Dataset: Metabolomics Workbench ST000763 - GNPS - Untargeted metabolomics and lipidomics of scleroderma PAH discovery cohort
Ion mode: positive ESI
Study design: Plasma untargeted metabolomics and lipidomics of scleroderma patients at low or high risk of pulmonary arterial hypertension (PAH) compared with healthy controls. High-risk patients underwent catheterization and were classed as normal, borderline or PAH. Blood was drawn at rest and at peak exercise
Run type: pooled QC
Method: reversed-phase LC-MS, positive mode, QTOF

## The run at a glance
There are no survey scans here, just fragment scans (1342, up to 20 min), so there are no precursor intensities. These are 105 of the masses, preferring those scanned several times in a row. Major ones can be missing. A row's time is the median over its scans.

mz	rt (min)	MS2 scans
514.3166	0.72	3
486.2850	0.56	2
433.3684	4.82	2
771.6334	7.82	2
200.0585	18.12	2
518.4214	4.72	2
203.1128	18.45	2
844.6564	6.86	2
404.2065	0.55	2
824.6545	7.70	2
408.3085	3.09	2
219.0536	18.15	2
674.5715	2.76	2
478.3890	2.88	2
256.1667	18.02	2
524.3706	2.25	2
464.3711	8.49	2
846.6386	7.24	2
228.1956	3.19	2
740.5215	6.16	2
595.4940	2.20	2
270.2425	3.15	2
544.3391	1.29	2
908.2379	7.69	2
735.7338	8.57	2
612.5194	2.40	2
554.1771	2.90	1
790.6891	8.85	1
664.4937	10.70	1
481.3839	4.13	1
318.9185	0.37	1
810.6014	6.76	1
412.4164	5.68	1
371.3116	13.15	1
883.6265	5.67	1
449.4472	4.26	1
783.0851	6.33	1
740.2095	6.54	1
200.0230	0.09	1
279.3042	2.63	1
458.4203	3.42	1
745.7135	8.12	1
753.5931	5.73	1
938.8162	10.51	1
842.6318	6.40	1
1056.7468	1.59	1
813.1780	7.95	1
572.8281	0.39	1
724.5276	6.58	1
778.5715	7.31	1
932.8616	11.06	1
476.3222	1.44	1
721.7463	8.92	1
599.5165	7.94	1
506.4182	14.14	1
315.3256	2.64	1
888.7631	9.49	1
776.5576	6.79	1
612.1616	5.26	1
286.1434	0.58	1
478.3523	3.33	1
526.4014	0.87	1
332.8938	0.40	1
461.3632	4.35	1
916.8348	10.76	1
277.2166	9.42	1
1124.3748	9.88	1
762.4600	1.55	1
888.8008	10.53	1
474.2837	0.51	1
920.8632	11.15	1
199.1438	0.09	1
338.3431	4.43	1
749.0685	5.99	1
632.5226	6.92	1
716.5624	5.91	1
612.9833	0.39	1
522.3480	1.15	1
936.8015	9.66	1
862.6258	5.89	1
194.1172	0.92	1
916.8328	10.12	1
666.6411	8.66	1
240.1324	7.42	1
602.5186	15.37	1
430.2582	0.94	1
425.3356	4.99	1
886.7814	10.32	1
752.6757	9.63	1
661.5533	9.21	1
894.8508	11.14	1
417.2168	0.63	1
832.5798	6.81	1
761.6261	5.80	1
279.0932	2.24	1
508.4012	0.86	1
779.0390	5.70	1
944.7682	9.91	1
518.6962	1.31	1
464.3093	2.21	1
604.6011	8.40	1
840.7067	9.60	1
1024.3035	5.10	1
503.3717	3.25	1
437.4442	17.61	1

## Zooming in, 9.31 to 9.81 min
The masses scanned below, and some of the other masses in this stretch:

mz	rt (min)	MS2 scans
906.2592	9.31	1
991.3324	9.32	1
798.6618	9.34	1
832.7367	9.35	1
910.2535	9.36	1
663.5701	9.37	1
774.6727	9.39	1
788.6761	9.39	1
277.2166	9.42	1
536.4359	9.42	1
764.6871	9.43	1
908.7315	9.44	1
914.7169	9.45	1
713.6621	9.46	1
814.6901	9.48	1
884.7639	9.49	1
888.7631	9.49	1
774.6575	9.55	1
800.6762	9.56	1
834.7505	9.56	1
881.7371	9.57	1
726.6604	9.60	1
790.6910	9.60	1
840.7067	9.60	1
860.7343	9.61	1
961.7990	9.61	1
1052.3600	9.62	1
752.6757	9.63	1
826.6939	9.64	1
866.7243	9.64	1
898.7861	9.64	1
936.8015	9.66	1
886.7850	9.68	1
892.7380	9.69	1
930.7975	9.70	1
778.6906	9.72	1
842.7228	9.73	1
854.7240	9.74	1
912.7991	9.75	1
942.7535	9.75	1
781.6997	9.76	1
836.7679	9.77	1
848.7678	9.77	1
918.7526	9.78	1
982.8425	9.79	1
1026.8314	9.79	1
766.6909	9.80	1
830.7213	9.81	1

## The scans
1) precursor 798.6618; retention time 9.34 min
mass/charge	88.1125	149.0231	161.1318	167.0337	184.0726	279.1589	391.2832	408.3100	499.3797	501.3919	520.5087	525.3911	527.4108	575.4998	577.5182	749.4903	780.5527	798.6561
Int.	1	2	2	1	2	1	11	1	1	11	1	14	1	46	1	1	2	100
Ion formula probably C50H88NO6+.
Assigned peaks:
798.6561 C50H88NO6+ precursor
575.4998 C37H67O4+
525.3911 C34H53O4+
501.3919 C32H53O4+
391.2832 C24H39O4+
149.0231 C8H5O3+

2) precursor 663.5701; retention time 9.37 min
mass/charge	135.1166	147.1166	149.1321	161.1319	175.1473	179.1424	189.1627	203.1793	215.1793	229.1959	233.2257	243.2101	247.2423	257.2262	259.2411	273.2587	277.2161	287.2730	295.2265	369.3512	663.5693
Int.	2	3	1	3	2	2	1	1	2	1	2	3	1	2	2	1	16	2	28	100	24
Likely formula C45H74O3 ([M+H]+, ion C45H75O3+). (p = 1.00). Class: Steroids and steroid derivatives.
Assigned peaks:
663.5693 C45H75O3+ precursor
369.3512 C27H45+
295.2265 C18H31O3+
277.2161 C18H29O2+
Chance of each structure for C45H74O3 [M+H]+:
CCCCCc1oc(CCCCCCC(=O)OC2CCC3(C)C(=CCC4C3CCC3(C)C(C(C)CCCC(C)C)CCC43)C2)c(C)c1C, p=0.14
not listed, p=0.86

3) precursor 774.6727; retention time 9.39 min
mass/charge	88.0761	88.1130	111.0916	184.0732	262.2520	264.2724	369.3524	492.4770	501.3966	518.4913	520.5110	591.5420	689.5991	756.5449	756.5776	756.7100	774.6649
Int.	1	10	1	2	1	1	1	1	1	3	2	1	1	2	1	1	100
Small ions: 111.0916 C6H11N2+, 88.1130 C5H14N+, 88.0761 C4H10NO+.

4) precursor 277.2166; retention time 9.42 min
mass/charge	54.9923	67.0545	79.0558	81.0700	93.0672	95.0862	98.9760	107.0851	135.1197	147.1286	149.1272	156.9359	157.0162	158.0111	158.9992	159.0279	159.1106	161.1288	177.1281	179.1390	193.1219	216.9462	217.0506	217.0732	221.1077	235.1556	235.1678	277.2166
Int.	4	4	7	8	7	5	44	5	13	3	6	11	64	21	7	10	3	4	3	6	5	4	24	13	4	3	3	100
Ion formula C18H29O2+; adduct and structure open. This ion alone may not settle the call. Much of the strong signal is not assigned to this ion.

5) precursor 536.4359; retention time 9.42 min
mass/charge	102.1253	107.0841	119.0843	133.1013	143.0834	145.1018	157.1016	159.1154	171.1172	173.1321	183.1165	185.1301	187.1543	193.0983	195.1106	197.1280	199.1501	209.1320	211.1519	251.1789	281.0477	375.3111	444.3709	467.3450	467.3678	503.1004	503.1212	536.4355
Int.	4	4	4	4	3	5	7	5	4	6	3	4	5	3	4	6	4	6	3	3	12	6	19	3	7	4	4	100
Small ions: 173.1321 C13H17+, 171.1172 C13H15+, 157.1016 C12H13+, 145.1018 C11H13+, 133.1013 C10H13+.

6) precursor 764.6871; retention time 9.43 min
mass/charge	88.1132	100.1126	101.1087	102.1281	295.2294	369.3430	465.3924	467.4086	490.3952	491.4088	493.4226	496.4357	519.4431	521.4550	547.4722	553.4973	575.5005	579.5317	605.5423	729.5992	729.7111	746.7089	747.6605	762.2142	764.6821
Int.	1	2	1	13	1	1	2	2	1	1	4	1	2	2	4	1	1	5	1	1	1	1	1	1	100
Small ions: 102.1281 C6H16N+, 100.1126 C6H14N+.

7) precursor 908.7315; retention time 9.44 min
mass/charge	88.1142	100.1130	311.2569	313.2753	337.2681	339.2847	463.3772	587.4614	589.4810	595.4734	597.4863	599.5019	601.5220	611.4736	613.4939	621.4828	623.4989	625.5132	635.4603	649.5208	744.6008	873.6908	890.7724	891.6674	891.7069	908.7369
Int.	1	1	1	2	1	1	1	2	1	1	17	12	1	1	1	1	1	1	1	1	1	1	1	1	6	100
Likely formula C57H94O7 ([M+NH4]+, ion C57H98NO7+). (p = 0.95). Class: Glycerolipids.
Assigned peaks:
908.7369 C57H98NO7+ precursor
891.7069 C57H95O7+
649.5208 C43H69O4+
599.5019 C39H67O4+
597.4863 C39H65O4+
589.4810 C37H65O5+
463.3772 C29H51O4+
313.2753 C19H37O3+
311.2569 C19H35O3+

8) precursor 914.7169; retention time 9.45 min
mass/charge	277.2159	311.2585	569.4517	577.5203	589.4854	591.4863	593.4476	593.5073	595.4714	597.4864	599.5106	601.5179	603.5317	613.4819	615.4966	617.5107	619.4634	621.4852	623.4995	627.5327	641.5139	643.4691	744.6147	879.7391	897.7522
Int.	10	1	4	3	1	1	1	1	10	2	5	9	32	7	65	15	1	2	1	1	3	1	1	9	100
Ion formula probably C59H96NO6+. (p = 0.89).
Assigned peaks:
617.5107 C39H69O5+
615.4966 C39H67O5+
613.4819 C39H65O5+
603.5317 C39H71O4+
601.5179 C39H69O4+
595.4714 C39H63O4+
277.2159 C18H29O2+

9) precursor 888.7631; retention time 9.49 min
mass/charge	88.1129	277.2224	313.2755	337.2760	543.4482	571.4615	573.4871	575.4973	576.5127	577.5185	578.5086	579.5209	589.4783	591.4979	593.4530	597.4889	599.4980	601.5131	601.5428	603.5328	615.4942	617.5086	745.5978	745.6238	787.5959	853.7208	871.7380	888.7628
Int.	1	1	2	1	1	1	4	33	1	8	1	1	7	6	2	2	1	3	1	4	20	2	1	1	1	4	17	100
Ion formula C55H102NO7+; adduct and structure open. (p = 1.00). Class: Glycerolipids.
Assigned peaks:
888.7628 C55H102NO7+ precursor
871.7380 C55H99O7+
615.4942 C39H67O5+
603.5328 C39H71O4+
591.4979 C37H67O5+
577.5185 C37H69O4+
573.4871 C37H65O4+

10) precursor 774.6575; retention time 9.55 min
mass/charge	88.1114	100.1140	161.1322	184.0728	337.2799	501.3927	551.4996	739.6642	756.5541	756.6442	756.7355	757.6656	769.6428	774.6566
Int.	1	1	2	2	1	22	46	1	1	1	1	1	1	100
Ion formula probably C46H89NNaO6+. This ion alone may not settle the call. (p = 0.86).
Assigned peaks:
774.6566 C46H89NNaO6+ precursor
501.3927 C30H54NaO4+

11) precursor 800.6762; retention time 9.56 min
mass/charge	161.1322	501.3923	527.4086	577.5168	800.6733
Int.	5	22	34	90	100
Ion formula probably C50H90NO6+.
Assigned peaks:
800.6733 C50H90NO6+ precursor
577.5168 C37H69O4+
527.4086 C34H55O4+
501.3923 C32H53O4+
161.1322 C12H17+

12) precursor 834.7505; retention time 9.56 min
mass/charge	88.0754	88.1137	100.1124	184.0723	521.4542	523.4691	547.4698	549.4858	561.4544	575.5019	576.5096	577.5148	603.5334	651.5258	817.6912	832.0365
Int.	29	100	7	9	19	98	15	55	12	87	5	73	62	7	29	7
Ion formula C52H100NO6+; adduct and structure open. (p = 0.92).
Assigned peaks:
603.5334 C39H71O4+
575.5019 C37H67O4+
549.4858 C35H65O4+
547.4698 C35H63O4+
523.4691 C33H63O4+
521.4542 C33H61O4+

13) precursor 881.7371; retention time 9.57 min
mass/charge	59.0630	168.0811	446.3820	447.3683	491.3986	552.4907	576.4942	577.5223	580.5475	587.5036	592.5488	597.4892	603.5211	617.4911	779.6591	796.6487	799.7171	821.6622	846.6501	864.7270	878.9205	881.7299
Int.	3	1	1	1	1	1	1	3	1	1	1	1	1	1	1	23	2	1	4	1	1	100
Ion formula probably C55H97N2O6+. This ion alone may not settle the call.

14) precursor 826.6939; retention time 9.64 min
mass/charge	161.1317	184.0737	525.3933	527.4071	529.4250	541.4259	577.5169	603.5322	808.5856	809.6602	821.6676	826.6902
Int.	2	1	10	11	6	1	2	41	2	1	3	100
Ion formula probably C52H92NO6+.
Assigned peaks:
826.6902 C52H92NO6+ precursor
603.5322 C39H71O4+
577.5169 C37H69O4+
529.4250 C34H57O4+
527.4071 C34H55O4+
525.3933 C34H53O4+
161.1317 C12H17+

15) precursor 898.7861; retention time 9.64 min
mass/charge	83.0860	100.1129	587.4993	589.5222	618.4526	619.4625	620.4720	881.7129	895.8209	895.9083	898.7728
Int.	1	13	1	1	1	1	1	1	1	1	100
Small ions: 100.1129 C6H14N+, 83.0860 C6H11+.

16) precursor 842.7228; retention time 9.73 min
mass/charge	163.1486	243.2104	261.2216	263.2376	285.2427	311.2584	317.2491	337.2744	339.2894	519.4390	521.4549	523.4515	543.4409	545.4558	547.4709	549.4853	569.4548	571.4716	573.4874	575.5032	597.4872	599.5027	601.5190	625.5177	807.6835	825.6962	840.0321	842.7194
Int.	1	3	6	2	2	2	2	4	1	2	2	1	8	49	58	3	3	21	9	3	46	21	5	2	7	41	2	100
Lipid: TG 50:5 (C53H92O6, [M+NH4]+). Sum composition; the individual chains are not resolved.
Assigned peaks:
842.7194 C53H96NO6+ precursor
825.6962 C53H93O6+
807.6835 C53H91O5+
601.5190 C39H69O4+
599.5027 C39H67O4+
597.4872 C39H65O4+
575.5032 C37H67O4+
573.4874 C37H65O4+
571.4716 C37H63O4+
569.4548 C37H61O4+
549.4853 C35H65O4+
547.4709 C35H63O4+
545.4558 C35H61O4+
543.4409 C35H59O4+
337.2744 C21H37O3+
285.2427 C17H33O3+
261.2216 C18H29O+
243.2104 C18H27+

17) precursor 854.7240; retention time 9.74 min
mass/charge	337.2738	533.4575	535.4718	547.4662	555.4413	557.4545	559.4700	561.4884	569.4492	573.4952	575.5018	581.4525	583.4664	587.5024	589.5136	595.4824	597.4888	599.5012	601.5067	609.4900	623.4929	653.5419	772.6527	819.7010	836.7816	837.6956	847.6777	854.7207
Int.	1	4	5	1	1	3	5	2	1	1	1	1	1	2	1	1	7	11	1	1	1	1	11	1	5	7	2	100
[M+NH4]+ of TG 51:6, C54H92O6 (rule-based lipid annotation).
Assigned peaks:
854.7207 C54H96NO6+ precursor
837.6956 C54H93O6+
772.6527 C49H88O6+•
609.4900 C40H65O4+
599.5012 C39H67O4+
597.4888 C39H65O4+
595.4824 C35H65NO6+•
587.5024 C38H67O4+
575.5018 C37H67O4+
561.4884 C36H65O4+
559.4700 C36H63O4+
557.4545 C36H61O4+
555.4413 C36H59O4+
535.4718 C34H63O4+
533.4575 C34H61O4+
337.2738 C21H37O3+

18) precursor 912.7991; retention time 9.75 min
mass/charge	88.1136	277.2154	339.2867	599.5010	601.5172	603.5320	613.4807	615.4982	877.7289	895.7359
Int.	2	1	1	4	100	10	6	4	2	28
Likely formula C58H102O6 ([M+NH4]+, ion C58H106NO6+). (p = 0.98). Class: Glycerolipids.
Assigned peaks:
615.4982 C39H67O5+
613.4807 C39H65O5+
603.5320 C39H71O4+
601.5172 C39H69O4+

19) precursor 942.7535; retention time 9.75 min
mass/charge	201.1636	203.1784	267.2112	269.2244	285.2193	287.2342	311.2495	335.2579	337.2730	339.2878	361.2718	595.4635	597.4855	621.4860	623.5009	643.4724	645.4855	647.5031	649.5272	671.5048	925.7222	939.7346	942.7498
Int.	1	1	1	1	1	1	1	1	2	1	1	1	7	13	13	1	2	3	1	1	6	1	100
Lipid: TG 58:11 (C61H96O6, [M+NH4]+).
Assigned peaks:
942.7498 C61H100NO6+ precursor
925.7222 C61H97O6+
671.5048 C45H67O4+
647.5031 C43H67O4+
645.4855 C43H65O4+
643.4724 C43H63O4+
623.5009 C41H67O4+
621.4860 C41H65O4+
597.4855 C39H65O4+
361.2718 C23H37O3+
339.2878 C21H39O3+
337.2730 C21H37O3+
335.2579 C21H35O3+
267.2112 C20H27+
203.1784 C15H23+
201.1636 C15H21+

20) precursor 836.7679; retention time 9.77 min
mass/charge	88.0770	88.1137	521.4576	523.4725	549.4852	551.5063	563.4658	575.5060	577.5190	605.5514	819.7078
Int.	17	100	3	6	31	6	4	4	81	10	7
Ion formula C52H102NO6+; adduct and structure open.

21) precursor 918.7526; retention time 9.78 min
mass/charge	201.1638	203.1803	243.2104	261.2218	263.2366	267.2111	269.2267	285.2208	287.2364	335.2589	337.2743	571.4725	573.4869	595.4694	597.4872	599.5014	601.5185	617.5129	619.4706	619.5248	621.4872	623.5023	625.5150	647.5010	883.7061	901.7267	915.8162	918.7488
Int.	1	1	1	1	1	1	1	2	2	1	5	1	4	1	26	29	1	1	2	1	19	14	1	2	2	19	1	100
triacylglycerol; TG 56:9; C59H96O6; [M+NH4]+.
Assigned peaks:
918.7488 C59H100NO6+ precursor
901.7267 C59H97O6+
647.5010 C43H67O4+
623.5023 C41H67O4+
621.4872 C41H65O4+
619.4706 C41H63O4+
617.5129 C39H69O5+
599.5014 C39H67O4+
597.4872 C39H65O4+
573.4869 C37H65O4+
337.2743 C21H37O3+
335.2589 C21H35O3+
287.2364 C20H31O+
285.2208 C20H29O+
269.2267 C20H29+
267.2111 C20H27+
203.1803 C15H23+

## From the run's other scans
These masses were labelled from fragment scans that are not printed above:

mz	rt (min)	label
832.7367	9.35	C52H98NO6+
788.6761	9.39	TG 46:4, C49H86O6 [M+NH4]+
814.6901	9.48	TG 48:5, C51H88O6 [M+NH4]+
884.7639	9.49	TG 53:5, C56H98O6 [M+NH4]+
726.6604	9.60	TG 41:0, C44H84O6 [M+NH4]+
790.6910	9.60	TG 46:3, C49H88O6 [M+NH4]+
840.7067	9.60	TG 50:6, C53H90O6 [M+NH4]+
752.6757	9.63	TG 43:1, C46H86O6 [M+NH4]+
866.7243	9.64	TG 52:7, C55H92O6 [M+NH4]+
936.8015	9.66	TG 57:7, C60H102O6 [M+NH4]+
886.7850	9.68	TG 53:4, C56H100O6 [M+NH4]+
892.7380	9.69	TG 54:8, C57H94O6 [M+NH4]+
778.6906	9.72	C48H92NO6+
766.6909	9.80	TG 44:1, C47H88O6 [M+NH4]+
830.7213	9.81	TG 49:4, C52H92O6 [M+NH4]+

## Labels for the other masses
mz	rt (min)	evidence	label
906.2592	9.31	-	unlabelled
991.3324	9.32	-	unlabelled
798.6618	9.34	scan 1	tentatively C50H88NO6+
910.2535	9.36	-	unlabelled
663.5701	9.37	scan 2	probably C45H74O3 [M+H]+
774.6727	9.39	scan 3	unlabelled
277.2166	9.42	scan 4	probably C18H29O2+ (the spectrum may be mixed)
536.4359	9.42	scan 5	unlabelled
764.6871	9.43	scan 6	unlabelled
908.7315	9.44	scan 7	probably C57H94O7 [M+NH4]+
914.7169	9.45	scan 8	tentatively C59H96NO6+
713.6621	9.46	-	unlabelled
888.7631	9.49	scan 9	C55H102NO7+
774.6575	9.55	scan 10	tentatively C46H89NNaO6+
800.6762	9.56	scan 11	tentatively C50H90NO6+
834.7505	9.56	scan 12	C52H100NO6+
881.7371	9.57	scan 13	tentatively C55H97N2O6+
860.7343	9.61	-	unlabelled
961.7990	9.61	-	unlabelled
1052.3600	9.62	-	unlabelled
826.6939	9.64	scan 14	tentatively C52H92NO6+
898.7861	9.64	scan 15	unlabelled
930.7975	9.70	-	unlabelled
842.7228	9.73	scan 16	TG 50:5, C53H92O6 [M+NH4]+
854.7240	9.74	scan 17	TG 51:6, C54H92O6 [M+NH4]+
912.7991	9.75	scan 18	probably C58H102O6 [M+NH4]+
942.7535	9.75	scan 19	TG 58:11, C61H96O6 [M+NH4]+
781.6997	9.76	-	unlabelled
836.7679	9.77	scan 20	probably C52H102NO6+
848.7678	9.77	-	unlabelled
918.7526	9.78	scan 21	TG 56:9, C59H96O6 [M+NH4]+
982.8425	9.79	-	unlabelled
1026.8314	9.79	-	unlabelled